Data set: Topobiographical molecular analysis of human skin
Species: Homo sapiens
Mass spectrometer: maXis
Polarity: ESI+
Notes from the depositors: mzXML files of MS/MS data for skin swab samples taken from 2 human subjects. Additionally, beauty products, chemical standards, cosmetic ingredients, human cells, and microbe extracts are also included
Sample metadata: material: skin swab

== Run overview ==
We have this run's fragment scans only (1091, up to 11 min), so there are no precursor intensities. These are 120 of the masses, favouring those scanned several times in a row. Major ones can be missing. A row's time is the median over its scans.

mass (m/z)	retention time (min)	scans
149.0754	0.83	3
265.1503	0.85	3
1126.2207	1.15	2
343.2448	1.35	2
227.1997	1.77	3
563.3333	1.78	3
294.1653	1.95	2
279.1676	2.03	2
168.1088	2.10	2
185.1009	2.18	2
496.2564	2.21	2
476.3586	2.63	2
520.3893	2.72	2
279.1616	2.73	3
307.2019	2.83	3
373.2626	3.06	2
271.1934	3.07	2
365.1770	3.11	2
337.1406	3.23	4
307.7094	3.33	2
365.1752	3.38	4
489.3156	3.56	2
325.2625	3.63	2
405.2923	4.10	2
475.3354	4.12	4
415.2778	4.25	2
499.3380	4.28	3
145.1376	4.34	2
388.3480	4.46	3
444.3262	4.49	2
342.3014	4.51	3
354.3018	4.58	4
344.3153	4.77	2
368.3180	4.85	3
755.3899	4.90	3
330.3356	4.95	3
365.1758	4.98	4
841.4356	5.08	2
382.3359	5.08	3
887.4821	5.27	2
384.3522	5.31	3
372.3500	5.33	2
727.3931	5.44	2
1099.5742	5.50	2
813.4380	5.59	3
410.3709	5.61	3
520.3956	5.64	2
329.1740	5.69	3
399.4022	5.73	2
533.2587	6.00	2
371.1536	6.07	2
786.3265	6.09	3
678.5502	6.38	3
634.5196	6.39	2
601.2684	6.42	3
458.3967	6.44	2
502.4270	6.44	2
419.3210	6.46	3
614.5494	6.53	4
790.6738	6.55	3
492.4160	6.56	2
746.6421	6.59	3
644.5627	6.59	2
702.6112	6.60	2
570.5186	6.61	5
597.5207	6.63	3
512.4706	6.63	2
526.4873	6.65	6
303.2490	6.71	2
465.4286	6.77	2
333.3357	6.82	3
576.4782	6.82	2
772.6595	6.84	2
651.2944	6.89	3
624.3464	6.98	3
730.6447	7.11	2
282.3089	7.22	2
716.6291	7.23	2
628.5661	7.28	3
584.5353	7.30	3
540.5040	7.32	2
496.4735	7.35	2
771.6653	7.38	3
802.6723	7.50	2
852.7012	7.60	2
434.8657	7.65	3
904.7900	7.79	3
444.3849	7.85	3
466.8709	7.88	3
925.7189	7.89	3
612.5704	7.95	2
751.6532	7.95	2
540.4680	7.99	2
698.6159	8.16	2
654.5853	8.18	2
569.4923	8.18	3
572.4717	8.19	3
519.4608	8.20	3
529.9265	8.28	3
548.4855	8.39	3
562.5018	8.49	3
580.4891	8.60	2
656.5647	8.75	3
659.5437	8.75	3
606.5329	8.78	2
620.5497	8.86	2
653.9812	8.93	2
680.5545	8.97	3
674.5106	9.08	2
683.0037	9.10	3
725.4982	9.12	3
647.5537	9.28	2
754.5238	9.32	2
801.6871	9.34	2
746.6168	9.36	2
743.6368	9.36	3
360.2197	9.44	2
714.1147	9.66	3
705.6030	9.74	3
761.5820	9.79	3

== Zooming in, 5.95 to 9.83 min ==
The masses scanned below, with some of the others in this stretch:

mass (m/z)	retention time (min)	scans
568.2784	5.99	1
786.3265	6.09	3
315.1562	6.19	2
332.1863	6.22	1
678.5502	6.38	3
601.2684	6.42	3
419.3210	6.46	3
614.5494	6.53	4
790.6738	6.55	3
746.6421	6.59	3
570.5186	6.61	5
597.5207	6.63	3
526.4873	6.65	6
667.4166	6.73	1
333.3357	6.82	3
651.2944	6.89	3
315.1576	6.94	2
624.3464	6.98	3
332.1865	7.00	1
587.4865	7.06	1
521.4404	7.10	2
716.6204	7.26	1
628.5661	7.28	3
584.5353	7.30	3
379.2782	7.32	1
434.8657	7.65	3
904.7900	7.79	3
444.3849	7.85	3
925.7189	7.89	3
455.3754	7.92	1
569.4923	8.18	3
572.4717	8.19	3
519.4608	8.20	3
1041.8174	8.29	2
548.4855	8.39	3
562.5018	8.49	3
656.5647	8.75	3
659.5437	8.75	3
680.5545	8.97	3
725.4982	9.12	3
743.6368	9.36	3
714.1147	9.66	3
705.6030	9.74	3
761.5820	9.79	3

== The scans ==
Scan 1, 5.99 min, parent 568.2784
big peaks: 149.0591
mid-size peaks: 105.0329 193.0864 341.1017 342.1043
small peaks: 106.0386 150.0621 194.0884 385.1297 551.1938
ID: Ion formula probably C28H42NO11+. (p = 0.56).
Assigned peaks:
  105.0329 C7H5O+
  149.0591 C9H9O2+
  193.0864 C11H13O3+
  342.1043 C11H20NO11+

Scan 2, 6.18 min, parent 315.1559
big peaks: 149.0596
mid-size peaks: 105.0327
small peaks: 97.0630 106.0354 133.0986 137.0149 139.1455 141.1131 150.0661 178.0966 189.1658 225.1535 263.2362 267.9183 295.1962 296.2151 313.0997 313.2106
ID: Ion formula probably C19H23O4+. This scan alone may not settle the call. (p = 0.61).
Assigned peaks:
  97.0630 C6H9O+
  105.0327 C7H5O+
  149.0596 C9H9O2+

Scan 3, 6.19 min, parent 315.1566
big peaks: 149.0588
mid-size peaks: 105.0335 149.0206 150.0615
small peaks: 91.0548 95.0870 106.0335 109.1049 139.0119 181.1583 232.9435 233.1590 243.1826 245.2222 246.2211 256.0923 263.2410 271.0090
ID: Ion formula probably C19H23O4+. This scan alone may not settle the call. (p = 0.70).
Assigned peaks:
  91.0548 C7H7+
  105.0335 C7H5O+
  149.0588 C9H9O2+

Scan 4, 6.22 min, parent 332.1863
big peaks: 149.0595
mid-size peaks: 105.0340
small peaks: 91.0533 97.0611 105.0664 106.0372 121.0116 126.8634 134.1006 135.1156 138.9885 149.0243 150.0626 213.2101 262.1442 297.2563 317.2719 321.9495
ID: Ion formula probably C19H26NO4+. (p = 0.76).
Assigned peaks:
  91.0533 C7H7+
  105.0340 C7H5O+
  149.0595 C9H9O2+
  262.1442 C15H20NO3+ loss of C4H6O

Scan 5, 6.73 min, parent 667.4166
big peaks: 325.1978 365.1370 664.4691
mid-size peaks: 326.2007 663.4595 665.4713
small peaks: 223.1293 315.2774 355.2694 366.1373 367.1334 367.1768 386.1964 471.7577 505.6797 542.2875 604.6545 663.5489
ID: Ion formula probably C38H60NaO8+. Another ion of the same compound would help confirm this. Much of the strong signal is not assigned to this ion.

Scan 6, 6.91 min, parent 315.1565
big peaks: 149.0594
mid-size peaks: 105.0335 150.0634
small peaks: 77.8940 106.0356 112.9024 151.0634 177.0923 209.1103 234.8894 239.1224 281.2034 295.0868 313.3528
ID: Ion formula probably C17H24NaO4+. (p = 0.54).
Candidates for C17H24O4 [M+Na]+, with the chance of each:
  2-octanoyloxyethyl benzoate, CCCCCCCC(=O)OCCOC(=O)c1ccccc1 0.20
  2-(2-ethylhexanoyloxy)ethyl benzoate, CCCCC(CC)C(=O)OCCOC(=O)c1ccccc1 0.05
  other 0.75
Assigned peaks:
  105.0335 C7H5O+
  149.0594 C9H9O2+
  239.1224 C11H20NaO4+ loss of C6H4

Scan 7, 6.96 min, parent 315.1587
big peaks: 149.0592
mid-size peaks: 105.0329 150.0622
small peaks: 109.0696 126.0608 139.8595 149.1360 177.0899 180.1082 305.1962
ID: Ion formula probably C19H23O4+. Another ion of the same compound would help confirm this. (p = 0.65).
Assigned peaks:
  105.0329 C7H5O+
  149.0592 C9H9O2+
  177.0899 C11H13O2+

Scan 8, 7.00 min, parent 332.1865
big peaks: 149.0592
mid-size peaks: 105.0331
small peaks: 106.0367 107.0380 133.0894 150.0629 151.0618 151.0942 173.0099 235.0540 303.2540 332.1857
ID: Ion formula probably C19H26NO4+. This scan alone may not settle the call. (p = 0.68).
Assigned peaks:
  105.0331 C7H5O+
  149.0592 C9H9O2+
  151.0942 C6H15O4+
  332.1857 precursor

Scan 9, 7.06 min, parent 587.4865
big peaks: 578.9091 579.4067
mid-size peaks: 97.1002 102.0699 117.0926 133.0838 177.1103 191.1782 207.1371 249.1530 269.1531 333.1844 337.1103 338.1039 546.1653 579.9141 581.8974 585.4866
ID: Ion formula probably C34H67O7+. This scan alone may not settle the call.

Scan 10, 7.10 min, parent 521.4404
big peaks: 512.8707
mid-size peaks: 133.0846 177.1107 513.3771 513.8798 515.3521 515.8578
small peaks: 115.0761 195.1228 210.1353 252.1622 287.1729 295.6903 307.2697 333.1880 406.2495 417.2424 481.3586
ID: Ion formula probably C29H61O7+.

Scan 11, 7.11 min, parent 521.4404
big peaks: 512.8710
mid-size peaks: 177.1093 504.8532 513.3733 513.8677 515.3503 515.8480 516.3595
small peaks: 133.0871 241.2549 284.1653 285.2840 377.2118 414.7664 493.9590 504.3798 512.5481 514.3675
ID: Ion formula probably C29H61O7+.

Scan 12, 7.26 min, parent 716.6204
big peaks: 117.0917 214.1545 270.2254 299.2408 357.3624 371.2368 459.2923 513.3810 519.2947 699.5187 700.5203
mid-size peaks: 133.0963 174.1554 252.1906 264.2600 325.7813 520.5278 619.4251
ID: Ion formula probably C45H82NO5+.

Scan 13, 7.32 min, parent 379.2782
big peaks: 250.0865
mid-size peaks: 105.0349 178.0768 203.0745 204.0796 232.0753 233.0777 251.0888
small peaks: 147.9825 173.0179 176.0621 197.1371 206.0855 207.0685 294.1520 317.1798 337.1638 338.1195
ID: Ion formula probably C21H40NaO4+. Another ion of the same compound would help confirm this. Much of the strong signal is not assigned to this ion.

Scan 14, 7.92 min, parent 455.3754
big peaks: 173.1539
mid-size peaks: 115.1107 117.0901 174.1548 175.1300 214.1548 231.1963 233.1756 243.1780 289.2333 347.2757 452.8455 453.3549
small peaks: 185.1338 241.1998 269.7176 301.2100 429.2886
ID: Ion formula probably C27H51O5+. Possibly formed in the source. (p = 0.69).
Assigned peaks:
  115.1107 C7H15O+
  117.0901 C6H13O2+
  173.1539 C10H21O2+
  175.1300 C9H19O3+
  231.1963 C13H27O3+
  233.1756 C12H25O4+
  289.2333 C16H33O4+
  347.2757 C19H39O5+

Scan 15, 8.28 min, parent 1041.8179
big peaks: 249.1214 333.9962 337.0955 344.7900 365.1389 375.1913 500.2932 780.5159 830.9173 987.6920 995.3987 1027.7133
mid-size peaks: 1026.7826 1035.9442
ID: Ion formula probably C66H114KO6+. Another ion of the same compound would help confirm this.

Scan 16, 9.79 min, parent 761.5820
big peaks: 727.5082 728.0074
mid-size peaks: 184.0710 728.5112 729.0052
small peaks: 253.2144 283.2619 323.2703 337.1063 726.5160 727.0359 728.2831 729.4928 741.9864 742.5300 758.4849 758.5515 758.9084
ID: Ion formula probably C41H82N2O8P+. Much of the strong signal is not assigned to this ion.

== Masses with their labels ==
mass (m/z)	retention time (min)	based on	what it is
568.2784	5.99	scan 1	tentatively C28H42NO11+
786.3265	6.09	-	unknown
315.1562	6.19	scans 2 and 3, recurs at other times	tentatively C19H23O4+ (perhaps background, or a peak's tail)
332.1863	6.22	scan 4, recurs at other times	tentatively C19H26NO4+ (perhaps background, or a peak's tail)
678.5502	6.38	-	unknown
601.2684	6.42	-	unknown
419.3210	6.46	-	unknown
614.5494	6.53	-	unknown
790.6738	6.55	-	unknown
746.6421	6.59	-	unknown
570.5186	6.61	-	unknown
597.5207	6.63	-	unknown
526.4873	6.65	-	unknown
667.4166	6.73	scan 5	tentatively C38H60NaO8+ (the spectrum may be mixed)
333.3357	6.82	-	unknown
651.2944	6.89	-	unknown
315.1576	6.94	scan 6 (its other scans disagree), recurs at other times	tentatively C17H24NaO4+ (perhaps background, or a peak's tail)
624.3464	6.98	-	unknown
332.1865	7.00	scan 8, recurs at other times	tentatively C19H26NO4+ (perhaps background, or a peak's tail)
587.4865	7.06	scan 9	tentatively C34H67O7+, in a PEG-type series, so probably a contaminant
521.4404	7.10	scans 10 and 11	tentatively C29H61O7+, in a PEG-type series, so probably a contaminant
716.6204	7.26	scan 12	tentatively C45H82NO5+
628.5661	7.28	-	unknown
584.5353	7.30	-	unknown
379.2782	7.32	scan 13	tentatively C21H40NaO4+ (the spectrum may be mixed)
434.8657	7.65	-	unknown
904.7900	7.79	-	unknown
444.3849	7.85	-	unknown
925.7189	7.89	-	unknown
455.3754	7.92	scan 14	tentatively C27H51O5+
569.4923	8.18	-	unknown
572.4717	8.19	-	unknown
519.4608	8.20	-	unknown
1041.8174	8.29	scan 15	tentatively C66H114KO6+
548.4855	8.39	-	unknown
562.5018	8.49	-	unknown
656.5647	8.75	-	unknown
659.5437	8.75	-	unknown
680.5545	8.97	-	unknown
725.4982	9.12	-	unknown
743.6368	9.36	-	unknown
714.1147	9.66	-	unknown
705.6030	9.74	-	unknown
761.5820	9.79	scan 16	tentatively C41H82N2O8P+ (the spectrum may be mixed)